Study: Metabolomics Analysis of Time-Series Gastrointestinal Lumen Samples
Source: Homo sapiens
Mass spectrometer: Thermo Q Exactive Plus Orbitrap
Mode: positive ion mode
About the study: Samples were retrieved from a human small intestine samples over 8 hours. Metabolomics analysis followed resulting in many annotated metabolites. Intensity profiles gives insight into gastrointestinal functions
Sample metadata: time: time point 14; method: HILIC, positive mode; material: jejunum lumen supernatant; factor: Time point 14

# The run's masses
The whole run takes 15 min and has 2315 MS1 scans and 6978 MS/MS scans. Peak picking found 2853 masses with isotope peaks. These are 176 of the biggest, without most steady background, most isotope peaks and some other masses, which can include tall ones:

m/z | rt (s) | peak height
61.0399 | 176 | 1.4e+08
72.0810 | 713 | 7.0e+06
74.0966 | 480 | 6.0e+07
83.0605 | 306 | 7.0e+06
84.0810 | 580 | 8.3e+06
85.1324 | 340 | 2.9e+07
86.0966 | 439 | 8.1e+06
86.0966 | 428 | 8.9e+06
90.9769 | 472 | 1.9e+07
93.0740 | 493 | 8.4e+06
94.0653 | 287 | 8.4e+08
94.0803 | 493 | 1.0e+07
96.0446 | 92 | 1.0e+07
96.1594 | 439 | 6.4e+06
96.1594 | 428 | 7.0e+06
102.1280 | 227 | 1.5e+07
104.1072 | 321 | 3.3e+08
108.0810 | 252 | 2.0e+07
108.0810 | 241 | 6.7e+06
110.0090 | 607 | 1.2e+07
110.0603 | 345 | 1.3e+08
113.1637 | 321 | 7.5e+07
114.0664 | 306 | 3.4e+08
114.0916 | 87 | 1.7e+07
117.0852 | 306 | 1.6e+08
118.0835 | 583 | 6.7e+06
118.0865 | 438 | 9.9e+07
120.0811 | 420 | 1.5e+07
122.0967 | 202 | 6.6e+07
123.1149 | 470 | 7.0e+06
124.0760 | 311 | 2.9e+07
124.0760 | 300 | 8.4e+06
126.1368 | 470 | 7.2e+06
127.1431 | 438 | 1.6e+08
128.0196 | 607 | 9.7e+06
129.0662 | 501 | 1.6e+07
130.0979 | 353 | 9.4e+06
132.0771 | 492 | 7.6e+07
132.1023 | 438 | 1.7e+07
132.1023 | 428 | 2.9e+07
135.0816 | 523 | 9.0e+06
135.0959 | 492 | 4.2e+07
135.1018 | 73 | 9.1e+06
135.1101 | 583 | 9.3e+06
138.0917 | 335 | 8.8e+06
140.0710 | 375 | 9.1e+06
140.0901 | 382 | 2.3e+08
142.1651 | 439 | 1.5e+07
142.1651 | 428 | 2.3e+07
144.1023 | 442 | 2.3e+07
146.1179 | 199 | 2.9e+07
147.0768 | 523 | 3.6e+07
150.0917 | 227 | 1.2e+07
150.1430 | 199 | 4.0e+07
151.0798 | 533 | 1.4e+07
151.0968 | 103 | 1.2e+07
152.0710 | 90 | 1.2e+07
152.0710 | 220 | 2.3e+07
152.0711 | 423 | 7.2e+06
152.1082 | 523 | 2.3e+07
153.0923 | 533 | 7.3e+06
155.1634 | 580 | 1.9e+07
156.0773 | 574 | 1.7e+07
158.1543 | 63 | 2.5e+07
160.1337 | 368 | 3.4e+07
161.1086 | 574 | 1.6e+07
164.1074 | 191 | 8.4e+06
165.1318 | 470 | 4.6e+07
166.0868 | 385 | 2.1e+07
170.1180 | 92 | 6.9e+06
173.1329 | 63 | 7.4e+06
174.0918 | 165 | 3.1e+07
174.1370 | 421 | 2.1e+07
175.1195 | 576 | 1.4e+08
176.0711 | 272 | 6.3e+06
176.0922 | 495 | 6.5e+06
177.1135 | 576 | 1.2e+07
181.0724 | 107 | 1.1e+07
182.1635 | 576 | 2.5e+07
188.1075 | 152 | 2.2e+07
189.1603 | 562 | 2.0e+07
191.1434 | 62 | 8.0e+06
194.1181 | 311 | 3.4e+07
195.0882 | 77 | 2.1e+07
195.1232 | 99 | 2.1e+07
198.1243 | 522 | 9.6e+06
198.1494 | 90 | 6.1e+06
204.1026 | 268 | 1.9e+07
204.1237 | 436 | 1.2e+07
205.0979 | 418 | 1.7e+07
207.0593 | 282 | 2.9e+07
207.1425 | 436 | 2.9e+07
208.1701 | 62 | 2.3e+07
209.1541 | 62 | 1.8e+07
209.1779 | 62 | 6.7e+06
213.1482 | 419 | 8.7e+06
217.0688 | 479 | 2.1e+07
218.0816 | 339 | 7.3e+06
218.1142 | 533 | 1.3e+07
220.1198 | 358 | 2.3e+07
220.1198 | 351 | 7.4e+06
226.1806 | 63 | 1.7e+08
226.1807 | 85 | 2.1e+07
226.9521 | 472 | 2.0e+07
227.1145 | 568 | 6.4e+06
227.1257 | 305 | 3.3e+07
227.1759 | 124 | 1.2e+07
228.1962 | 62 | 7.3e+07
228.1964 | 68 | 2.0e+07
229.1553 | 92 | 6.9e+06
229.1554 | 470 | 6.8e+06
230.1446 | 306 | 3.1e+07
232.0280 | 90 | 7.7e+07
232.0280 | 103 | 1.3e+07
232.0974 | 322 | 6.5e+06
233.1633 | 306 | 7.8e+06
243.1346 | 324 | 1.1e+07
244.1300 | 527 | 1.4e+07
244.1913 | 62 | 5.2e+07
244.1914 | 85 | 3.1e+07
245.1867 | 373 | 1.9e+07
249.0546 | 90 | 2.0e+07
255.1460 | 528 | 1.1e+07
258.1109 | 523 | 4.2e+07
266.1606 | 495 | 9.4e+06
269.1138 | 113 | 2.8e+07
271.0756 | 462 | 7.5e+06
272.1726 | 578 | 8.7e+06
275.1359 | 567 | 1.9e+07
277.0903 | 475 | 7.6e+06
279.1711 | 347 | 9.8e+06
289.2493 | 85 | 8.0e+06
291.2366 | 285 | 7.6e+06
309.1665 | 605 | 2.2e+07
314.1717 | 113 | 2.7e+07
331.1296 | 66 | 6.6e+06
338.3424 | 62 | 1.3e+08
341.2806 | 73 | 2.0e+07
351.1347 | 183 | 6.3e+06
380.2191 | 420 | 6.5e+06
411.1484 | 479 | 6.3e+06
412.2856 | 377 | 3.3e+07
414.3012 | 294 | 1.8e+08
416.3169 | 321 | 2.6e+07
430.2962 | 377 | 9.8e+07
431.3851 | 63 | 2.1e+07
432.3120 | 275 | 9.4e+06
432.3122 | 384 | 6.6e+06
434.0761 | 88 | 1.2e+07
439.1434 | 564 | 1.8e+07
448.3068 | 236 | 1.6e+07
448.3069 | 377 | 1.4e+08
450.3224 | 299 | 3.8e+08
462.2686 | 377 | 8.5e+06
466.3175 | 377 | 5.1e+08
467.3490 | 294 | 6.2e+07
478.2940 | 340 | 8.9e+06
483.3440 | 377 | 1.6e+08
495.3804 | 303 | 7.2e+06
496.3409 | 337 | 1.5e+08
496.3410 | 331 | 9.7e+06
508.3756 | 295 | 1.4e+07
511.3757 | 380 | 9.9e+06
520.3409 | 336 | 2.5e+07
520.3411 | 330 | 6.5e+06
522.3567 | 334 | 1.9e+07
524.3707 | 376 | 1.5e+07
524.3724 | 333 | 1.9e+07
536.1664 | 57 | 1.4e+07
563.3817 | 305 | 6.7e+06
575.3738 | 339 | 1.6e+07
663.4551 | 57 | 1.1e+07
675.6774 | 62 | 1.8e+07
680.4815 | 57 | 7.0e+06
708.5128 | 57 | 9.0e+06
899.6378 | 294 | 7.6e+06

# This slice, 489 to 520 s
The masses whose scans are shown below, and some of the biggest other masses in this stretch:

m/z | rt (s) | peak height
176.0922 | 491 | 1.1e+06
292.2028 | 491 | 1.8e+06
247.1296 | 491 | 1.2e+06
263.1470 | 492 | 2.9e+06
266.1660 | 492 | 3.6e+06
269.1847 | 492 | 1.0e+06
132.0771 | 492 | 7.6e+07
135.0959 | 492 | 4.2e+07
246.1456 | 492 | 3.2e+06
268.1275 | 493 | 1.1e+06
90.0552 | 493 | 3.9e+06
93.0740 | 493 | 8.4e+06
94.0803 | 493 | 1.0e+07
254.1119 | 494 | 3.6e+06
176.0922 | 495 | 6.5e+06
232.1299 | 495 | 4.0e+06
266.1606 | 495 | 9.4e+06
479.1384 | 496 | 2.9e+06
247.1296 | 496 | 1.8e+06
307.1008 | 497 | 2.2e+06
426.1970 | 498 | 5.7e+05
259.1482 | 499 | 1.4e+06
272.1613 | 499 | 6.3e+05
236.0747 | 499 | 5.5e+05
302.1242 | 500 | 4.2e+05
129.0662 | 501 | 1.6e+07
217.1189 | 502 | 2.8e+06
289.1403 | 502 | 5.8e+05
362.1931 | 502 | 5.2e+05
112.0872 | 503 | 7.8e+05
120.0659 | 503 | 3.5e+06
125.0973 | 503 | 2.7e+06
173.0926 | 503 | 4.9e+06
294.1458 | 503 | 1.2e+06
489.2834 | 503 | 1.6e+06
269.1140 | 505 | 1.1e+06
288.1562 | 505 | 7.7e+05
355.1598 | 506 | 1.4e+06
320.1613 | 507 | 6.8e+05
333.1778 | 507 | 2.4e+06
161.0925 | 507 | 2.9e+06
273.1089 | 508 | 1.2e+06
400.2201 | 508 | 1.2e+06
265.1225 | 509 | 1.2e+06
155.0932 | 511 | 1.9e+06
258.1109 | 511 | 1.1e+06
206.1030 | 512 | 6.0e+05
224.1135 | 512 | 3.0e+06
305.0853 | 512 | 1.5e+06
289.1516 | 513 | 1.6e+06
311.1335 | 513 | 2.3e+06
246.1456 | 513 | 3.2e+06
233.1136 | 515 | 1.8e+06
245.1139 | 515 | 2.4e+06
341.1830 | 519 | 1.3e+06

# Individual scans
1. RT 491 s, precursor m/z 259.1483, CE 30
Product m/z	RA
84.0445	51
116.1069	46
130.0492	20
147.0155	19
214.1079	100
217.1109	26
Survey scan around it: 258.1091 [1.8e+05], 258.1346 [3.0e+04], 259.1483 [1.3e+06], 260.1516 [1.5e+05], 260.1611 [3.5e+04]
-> Small ions: 116.1069 C6H14NO+, 84.0445 C4H6NO+.

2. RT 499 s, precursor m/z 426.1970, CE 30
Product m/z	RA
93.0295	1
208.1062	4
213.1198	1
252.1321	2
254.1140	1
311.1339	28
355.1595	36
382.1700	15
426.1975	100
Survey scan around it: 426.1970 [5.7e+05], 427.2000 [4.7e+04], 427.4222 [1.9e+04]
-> Best ion formula, uncertain: C16H29N5NaO7+. Another ion of the same compound would help confirm this. Confidence 0.73.
Assigned peaks: 208.1062 C8H15N3NaO2+ | 252.1321 C10H19N3NaO3+ | 311.1339 C11H20N4NaO5+ | 355.1595 C13H24N4NaO6+ loss of C3H5NO | 382.1700 C14H25N5NaO6+ loss of C2H4O | 426.1975 precursor

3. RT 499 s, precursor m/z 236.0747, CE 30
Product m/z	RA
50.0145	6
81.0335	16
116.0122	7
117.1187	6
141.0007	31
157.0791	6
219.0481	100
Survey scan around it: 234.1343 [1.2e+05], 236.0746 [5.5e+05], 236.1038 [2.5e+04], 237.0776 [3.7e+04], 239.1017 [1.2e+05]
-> Best ion formula, uncertain: C12H14NO2S+. Confidence 0.71.
Assigned peaks: 81.0335 C5H5O+ | 141.0007 C6H5O2S+ loss of C6H9N | 219.0481 C12H11O2S+ loss of NH3

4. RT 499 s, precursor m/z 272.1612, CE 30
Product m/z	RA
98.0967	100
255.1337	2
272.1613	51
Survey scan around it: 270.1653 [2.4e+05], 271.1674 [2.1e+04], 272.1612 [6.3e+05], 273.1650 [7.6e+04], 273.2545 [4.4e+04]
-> The ion is C12H22N3O4+. Confidence 0.98. Class: Carboxylic acids and derivatives.
Assigned peaks: 98.0967 C6H12N+ | 272.1613 precursor

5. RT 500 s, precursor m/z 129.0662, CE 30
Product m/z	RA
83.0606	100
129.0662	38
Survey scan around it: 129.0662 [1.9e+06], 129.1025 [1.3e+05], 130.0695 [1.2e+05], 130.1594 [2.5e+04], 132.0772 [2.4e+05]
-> Likely formula C5H8N2O2 ([M+H]+, ion C5H9N2O2+). Confidence 0.96. Class: Carboxylic acids and derivatives.
Assigned peaks: 83.0606 C4H7N2+ loss of CH2O2 | 129.0662 precursor
Possible structures for C5H8N2O2 [M+H]+ (probability): 10% 3-methyl-4,5-dihydro-1H-pyrazole-5-carboxylic acid, CC1=NNC(C(=O)O)C1 | 6% 2-Amino-4-cyanobutanoic acid, N#CCCC(N)C(=O)O | 5% 2-methyl-4,5-dihydro-1H-imidazole-5-carboxylic acid, CC1=NCC(C(=O)O)N1 | 4% 1,4,5,6-tetrahydropyridazine-6-carboxylic acid, O=C(O)C1CCC=NN1 | 75% none of these

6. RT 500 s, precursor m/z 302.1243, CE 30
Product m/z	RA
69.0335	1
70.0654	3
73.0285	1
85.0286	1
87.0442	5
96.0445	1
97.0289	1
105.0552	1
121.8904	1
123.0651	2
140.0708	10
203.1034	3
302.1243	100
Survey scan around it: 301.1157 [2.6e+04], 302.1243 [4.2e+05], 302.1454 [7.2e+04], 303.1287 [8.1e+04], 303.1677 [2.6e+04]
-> Best ion formula, uncertain: C13H20NO7+. Confidence 0.62.
Assigned peaks: 69.0335 C4H5O+ | 70.0654 C4H8N+ | 73.0285 C3H5O2+ | 85.0286 C4H5O2+ | 87.0442 C4H7O2+ | 96.0445 C5H6NO+ | 97.0289 C5H5O2+ | 105.0552 C4H9O3+ | 123.0651 C4H11O4+ | 140.0708 C7H10NO2+ | 302.1243 precursor

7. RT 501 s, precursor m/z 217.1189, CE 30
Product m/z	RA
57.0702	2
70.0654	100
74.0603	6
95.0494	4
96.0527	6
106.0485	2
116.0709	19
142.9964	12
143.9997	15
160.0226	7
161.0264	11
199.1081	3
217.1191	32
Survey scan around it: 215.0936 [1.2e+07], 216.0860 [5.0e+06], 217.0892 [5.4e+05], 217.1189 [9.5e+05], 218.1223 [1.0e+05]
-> Likely formula C9H16N2O4 ([M+H]+, ion C9H17N2O4+). Confidence 0.95. Class: Carboxylic acids and derivatives.
Assigned peaks: 70.0654 C4H8N+ | 74.0603 C3H8NO+ | 116.0709 C5H10NO2+ | 217.1191 precursor
Possible structures for C9H16N2O4 [M+H]+ (probability): 47% prolylthreonine, CC(O)C(NC(=O)C1CCCN1)C(=O)O | 4% H-thr-pro-oh, CC(O)C(N)C(=O)N1CCCC1C(=O)O | 49% none of these

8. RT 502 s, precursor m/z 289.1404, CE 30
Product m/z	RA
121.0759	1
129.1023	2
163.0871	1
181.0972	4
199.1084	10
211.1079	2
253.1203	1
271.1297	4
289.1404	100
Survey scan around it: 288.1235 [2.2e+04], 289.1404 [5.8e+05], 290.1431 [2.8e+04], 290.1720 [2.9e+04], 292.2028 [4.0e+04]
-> Best ion formula, uncertain: C12H21N2O6+. Confidence 0.82.
Assigned peaks: 121.0759 C7H9N2+ | 129.1023 C6H13N2O+ | 163.0871 C9H11N2O+ | 181.0972 C9H13N2O2+ | 199.1084 C9H15N2O3+ loss of C3H6O3 | 211.1079 C10H15N2O3+ loss of C2H6O3 | 271.1297 C12H19N2O5+ loss of H2O | 289.1404 precursor
Possible structures for C12H20N2O6 [M+H]+ (probability): 6% OCCC(O)Cc1cnc(C(O)C(O)C(O)CO)cn1 | 6% 4-[5-(2,3,4-trihydroxybutyl)pyrazin-2-yl]butane-1,2,3-triol, OCC(O)C(O)Cc1cnc(CC(O)C(O)CO)cn1 (in silico) | 88% none of these

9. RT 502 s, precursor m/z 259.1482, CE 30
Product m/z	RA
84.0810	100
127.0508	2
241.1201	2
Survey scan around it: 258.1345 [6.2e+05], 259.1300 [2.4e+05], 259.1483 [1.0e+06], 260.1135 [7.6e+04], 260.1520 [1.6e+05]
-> Formula candidates: C12H23N2O2S+ 0.89. Small ions: 84.0810 C5H10N+.

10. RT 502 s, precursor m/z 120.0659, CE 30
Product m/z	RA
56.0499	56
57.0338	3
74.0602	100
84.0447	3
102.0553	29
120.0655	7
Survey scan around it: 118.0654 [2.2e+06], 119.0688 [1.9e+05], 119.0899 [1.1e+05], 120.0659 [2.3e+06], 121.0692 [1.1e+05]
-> The ion is C4H10NO3+. Confidence 1.00. Class: Carboxylic acids and derivatives.
Assigned peaks: 56.0499 C3H6N+ loss of CH2O2 + H2O | 74.0602 C3H8NO+ loss of CH2O2 | 102.0553 C4H8NO2+ loss of H2O | 120.0655 precursor

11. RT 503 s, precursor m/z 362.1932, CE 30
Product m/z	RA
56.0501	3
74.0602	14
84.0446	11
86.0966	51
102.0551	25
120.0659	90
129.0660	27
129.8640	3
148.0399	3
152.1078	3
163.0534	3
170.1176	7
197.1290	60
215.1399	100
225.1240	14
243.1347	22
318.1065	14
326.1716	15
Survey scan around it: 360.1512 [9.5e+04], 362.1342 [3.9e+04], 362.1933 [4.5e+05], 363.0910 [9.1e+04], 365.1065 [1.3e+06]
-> Likely formula C15H27N3O7 ([M+H]+, ion C15H28N3O7+). Confidence 1.00. Class: Polypeptides.
Assigned peaks: 74.0602 C3H8NO+ | 84.0446 C4H6NO+ | 86.0966 C5H12N+ | 102.0551 C4H8NO2+ | 120.0659 C4H10NO3+ | 129.0660 C5H9N2O2+ | 170.1176 C9H16NO2+ | 197.1290 C10H17N2O2+ | 215.1399 C10H19N2O3+ | 225.1240 C11H17N2O3+ | 243.1347 C11H19N2O4+ | 326.1716 C15H24N3O5+ loss of 2 H2O

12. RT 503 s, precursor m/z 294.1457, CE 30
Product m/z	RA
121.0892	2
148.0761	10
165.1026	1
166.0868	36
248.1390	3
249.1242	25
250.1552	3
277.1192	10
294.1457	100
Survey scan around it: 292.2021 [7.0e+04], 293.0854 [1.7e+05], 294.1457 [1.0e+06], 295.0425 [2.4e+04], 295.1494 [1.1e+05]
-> The ion is C14H20N3O4+. Confidence 0.99. Class: Carboxylic acids and derivatives.
Assigned peaks: 148.0761 C9H10NO+ | 166.0868 C9H12NO2+ | 248.1390 C13H18N3O2+ loss of CH2O2 | 249.1242 C13H17N2O3+ loss of CH3NO | 250.1552 C13H20N3O2+ loss of CO2 | 277.1192 C14H17N2O4+ loss of NH3 | 294.1457 precursor

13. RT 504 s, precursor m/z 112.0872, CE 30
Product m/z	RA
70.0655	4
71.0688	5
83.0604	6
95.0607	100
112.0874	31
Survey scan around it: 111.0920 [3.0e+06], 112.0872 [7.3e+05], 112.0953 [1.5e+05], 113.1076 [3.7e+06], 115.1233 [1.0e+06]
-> The ion is C5H10N3+. Confidence 1.00. Class: Organonitrogen compounds.
Assigned peaks: 70.0655 C4H8N+ loss of CH2N2 | 83.0604 C4H7N2+ loss of CH3N | 95.0607 C5H7N2+ loss of NH3 | 112.0874 precursor

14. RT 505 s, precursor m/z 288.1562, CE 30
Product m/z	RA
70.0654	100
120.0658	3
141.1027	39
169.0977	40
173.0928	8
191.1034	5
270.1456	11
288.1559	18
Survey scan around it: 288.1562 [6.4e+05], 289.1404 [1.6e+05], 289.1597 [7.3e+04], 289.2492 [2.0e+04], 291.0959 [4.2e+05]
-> Likely formula C12H21N3O5 ([M+H]+, ion C12H22N3O5+). Confidence 1.00. Class: Carboxylic acids and derivatives.
Assigned peaks: 70.0654 C4H8N+ | 141.1027 C7H13N2O+ | 169.0977 C8H13N2O2+ | 173.0928 C7H13N2O3+ | 191.1034 C7H15N2O4+ loss of C5H7NO | 270.1456 C12H20N3O4+ loss of H2O | 288.1559 precursor
Possible structures for C12H21N3O5 [M+H]+ (probability): 50% Pro-Ala-Thr, CC(NC(=O)C1CCCN1)C(=O)NC(C(=O)O)C(C)O | 50% none of these

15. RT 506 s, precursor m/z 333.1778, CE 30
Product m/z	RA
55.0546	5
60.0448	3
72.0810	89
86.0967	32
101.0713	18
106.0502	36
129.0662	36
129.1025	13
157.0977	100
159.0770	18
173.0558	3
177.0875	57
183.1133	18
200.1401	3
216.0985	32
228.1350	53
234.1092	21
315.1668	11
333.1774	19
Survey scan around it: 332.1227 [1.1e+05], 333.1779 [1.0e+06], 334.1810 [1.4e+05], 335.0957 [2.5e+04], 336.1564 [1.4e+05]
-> Likely formula C13H24N4O6 ([M+H]+, ion C13H25N4O6+). Confidence 1.00. Class: Polypeptides.
Assigned peaks: 55.0546 C4H7+ | 72.0810 C4H10N+ | 86.0967 C5H12N+ | 101.0713 C4H9N2O+ | 106.0502 C3H8NO3+ | 129.0662 C5H9N2O2+ | 129.1025 C6H13N2O+ | 157.0977 C7H13N2O2+ | 159.0770 C6H11N2O3+ | 177.0875 C6H13N2O4+ | 183.1133 C9H15N2O2+ | 216.0985 C8H14N3O4+ | 228.1350 C10H18N3O3+ | 234.1092 C8H16N3O5+ loss of C5H9NO | 315.1668 C13H23N4O5+ loss of H2O | 333.1774 precursor
Possible structures for C13H24N4O6 [M+H]+ (probability): 22% CC(NC(=O)CNC(=O)C(N)C(C)C)C(=O)NC(CO)C(=O)O (in silico) | 78% none of these

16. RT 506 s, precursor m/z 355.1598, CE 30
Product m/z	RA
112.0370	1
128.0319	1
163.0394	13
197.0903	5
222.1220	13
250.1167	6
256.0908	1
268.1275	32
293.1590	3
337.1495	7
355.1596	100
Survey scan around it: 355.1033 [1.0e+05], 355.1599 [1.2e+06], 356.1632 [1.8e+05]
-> Comes out with scan 15, and together they fit one molecule, C13H24N4O6, as [M+H]+ there and [M+Na]+ here. The ion is then C13H24N4NaO6+.
Assigned peaks: 128.0319 C3H7NNaO3+ | 163.0394 C9H7O3+ | 197.0903 C7H14N2NaO3+ | 222.1220 C9H17N3NaO2+ | 250.1167 C10H17N3NaO3+ | 268.1275 C10H19N3NaO4+ loss of C3H5NO2 | 293.1590 C12H22N4NaO3+ loss of CH2O3 | 337.1495 C13H22N4NaO5+ loss of H2O | 355.1596 precursor
Possible structures for C13H24N4O6 [M+Na]+ (probability): 13% CC(NC(=O)CNC(=O)C(N)C(C)C)C(=O)NC(CO)C(=O)O (in silico) | 87% none of these

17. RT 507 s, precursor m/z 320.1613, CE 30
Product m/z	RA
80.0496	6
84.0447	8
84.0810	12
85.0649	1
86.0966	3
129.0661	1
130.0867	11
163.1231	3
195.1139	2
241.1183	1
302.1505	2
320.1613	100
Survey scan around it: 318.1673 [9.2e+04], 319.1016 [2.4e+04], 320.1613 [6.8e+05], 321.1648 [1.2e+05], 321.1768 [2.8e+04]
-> Best ion formula, uncertain: C16H22N3O4+. Confidence 0.62.
Assigned peaks: 80.0496 C5H6N+ | 84.0447 C4H6NO+ | 84.0810 C5H10N+ | 85.0649 C5H9O+ | 86.0966 C5H12N+ | 129.0661 C5H9N2O2+ | 130.0867 C6H12NO2+ | 163.1231 C10H15N2+ | 195.1139 C10H15N2O2+ | 241.1183 C11H17N2O4+ loss of C5H5N | 302.1505 C16H20N3O3+ loss of H2O | 320.1613 precursor

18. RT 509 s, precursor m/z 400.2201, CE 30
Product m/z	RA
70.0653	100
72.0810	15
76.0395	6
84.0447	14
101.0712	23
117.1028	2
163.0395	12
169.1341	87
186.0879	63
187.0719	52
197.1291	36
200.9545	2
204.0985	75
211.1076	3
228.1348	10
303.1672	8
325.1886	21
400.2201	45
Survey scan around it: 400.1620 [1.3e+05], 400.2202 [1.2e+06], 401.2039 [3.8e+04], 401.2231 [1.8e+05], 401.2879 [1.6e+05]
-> Likely formula C17H29N5O6 ([M+H]+, ion C17H30N5O6+). Confidence 1.00. Class: Polypeptides.
Assigned peaks: 70.0653 C4H8N+ | 72.0810 C4H10N+ | 76.0395 C2H6NO2+ | 84.0447 C4H6NO+ | 101.0712 C4H9N2O+ | 163.0395 C9H7O3+ | 169.1341 C9H17N2O+ | 186.0879 C7H12N3O3+ | 187.0719 C7H11N2O4+ | 197.1291 C10H17N2O2+ | 204.0985 C7H14N3O4+ | 228.1348 C10H18N3O3+ | 303.1672 C12H23N4O5+ loss of C5H7NO | 325.1886 C15H25N4O4+ loss of C2H5NO2 | 400.2201 precursor
Possible structures for C17H29N5O6 [M+H]+ (probability): 21% CC(C)C(NC(=O)C1CCCN1)C(=O)NC(CCC(N)=O)C(=O)NCC(=O)O (in silico) | 79% none of these

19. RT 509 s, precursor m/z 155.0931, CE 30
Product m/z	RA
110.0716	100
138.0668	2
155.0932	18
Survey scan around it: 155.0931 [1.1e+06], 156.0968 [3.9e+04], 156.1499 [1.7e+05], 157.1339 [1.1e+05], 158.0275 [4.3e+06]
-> Likely formula C6H10N4O ([M+H]+, ion C6H11N4O+). Confidence 1.00.
Assigned peaks: 110.0716 C5H8N3+ loss of CH3NO | 155.0932 precursor
Possible structures for C6H10N4O [M+H]+ (probability): 41% 2-amino-3-(1H-imidazol-5-yl)propanimidic acid, N=C(O)C(N)Cc1cnc[nH]1 | 59% none of these

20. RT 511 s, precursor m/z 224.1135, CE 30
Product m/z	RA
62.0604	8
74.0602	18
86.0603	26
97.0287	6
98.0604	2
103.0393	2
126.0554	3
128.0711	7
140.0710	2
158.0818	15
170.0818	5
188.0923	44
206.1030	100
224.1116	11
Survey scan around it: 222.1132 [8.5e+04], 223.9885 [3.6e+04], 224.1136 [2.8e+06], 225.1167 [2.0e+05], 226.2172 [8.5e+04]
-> Level 3: related to the [M+H]+ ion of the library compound, CC(NC(C=O)C(O)C(O)C(O)CO)C(O)O, with -CH2O (-30.0106 Da). Likely C8H17NO6, observed as [M+H]+.
Assigned peaks: 62.0604 C2H8NO+ | 74.0602 C3H8NO+ | 86.0603 C4H8NO+ | 97.0287 C5H5O2+ | 98.0604 C5H8NO+ | 103.0393 C4H7O3+ | 126.0554 C6H8NO2+ | 128.0711 C6H10NO2+ | 140.0710 C7H10NO2+ | 158.0818 C7H12NO3+ | 170.0818 C8H12NO3+ loss of 3 H2O | 188.0923 C8H14NO4+ loss of 2 H2O | 206.1030 C8H16NO5+ loss of H2O | 224.1116 precursor

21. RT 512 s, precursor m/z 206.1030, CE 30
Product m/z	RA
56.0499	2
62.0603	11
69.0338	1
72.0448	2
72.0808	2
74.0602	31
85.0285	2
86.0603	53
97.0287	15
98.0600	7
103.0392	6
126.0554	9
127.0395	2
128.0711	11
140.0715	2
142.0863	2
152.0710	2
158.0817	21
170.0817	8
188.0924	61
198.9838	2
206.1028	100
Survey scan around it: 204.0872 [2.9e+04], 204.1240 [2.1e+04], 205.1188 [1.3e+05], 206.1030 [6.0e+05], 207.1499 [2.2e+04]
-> Comes out with scan 20, and together they fit one molecule, C8H17NO6, as [M+H]+ there and [M+H-H2O]+ here. So this ion is probably C8H16NO5+.
Assigned peaks: 62.0603 C2H8NO+ | 74.0602 C3H8NO+ | 86.0603 C4H8NO+ | 97.0287 C5H5O2+ | 98.0600 C5H8NO+ | 103.0392 C4H7O3+ | 126.0554 C6H8NO2+ | 128.0711 C6H10NO2+ loss of C2H6O3 | 158.0817 C7H12NO3+ loss of CH4O2 | 170.0817 C8H12NO3+ loss of 2 H2O | 188.0924 C8H14NO4+ loss of H2O | 206.1028 precursor

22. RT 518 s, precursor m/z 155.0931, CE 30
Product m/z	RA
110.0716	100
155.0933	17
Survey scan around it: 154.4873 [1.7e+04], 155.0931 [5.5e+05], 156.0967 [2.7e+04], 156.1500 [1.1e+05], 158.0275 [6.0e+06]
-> The ion is C6H11N4O+. Confidence 0.98.
Assigned peaks: 110.0716 C5H8N3+ loss of CH3NO | 155.0933 precursor

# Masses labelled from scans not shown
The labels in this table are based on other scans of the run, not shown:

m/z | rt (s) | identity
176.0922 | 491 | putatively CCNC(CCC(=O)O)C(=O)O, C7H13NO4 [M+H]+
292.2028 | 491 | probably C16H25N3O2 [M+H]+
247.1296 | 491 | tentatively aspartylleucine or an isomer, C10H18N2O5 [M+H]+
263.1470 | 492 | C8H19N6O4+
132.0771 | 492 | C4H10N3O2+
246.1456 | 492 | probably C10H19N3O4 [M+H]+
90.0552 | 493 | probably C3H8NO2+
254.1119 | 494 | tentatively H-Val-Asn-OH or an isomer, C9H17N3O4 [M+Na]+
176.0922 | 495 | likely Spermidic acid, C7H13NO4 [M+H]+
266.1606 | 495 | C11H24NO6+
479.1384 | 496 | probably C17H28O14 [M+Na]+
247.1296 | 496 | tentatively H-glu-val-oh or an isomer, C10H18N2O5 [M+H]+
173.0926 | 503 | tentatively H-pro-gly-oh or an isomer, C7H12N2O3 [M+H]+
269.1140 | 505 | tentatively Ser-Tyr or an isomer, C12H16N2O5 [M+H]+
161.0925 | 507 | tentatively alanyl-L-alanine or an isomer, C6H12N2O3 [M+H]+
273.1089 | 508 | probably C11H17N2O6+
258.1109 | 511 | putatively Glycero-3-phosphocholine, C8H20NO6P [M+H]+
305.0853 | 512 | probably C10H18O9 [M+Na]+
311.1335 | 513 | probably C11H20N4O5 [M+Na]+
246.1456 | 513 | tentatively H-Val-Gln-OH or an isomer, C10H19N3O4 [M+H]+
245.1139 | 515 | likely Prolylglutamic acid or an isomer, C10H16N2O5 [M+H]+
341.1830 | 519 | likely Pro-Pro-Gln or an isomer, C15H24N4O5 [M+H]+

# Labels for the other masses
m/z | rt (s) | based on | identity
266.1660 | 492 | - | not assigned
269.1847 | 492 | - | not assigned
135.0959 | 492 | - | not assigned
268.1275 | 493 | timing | probably [M+Na]+ of the molecule that gives 246.1456 (C10H19N3O4)
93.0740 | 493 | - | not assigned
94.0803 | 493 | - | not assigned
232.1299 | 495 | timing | probably [M+H]+ of the molecule that gives 254.1119 (tentatively H-Val-Asn-OH or an isomer)
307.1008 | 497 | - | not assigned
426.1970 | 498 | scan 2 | tentatively C16H29N5NaO7+
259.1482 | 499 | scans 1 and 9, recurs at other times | not assigned (perhaps background, or a peak's tail)
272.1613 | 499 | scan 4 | C12H22N3O4+
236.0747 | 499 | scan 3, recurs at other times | tentatively C12H14NO2S+ (perhaps background, or a peak's tail)
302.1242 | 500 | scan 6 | tentatively C13H20NO7+
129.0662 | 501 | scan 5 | probably C5H8N2O2 [M+H]+
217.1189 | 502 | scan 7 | probably C9H16N2O4 [M+H]+
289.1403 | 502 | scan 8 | tentatively C12H21N2O6+
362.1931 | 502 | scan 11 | probably C15H27N3O7 [M+H]+
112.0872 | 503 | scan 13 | C5H10N3+
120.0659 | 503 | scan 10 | C4H10NO3+
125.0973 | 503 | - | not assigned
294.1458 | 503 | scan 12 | C14H20N3O4+
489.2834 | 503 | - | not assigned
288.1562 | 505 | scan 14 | probably C12H21N3O5 [M+H]+
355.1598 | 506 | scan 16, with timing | probably [M+Na]+ of the molecule that gives 333.1778 (C13H24N4O6)
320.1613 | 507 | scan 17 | tentatively C16H22N3O4+
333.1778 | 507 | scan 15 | probably C13H24N4O6 [M+H]+
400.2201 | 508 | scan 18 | probably C17H29N5O6 [M+H]+
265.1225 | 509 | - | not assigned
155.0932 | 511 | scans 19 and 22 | probably C6H10N4O [M+H]+
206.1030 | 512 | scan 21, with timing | probably [M+H-H2O]+ of the molecule that gives 224.1135 (C8H17NO6)
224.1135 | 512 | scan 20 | probably C8H17NO6 [M+H]+
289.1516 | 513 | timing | probably [M+H]+ of the molecule that gives 311.1335 (C11H20N4O5)
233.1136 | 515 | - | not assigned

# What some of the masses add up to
- At 492 s, 2 masses probably come from one molecule, C10H19N3O4: 246.1456 [M+H]+ and 268.1275 [M+Na]+.
- At 494 s, 2 masses probably come from one molecule, tentatively H-Val-Asn-OH or an isomer (C9H17N3O4): 254.1119 [M+Na]+ and 232.1299 [M+H]+.
- At 507 s, 2 masses probably come from one molecule, C13H24N4O6: 333.1778 [M+H]+ and 355.1598 [M+Na]+.
- At 512 s, 2 masses probably come from one molecule, C8H17NO6: 224.1135 [M+H]+ and 206.1030 [M+H-H2O]+.
- At 513 s, 2 masses probably come from one molecule, C11H20N4O5: 311.1335 [M+Na]+ and 289.1516 [M+H]+.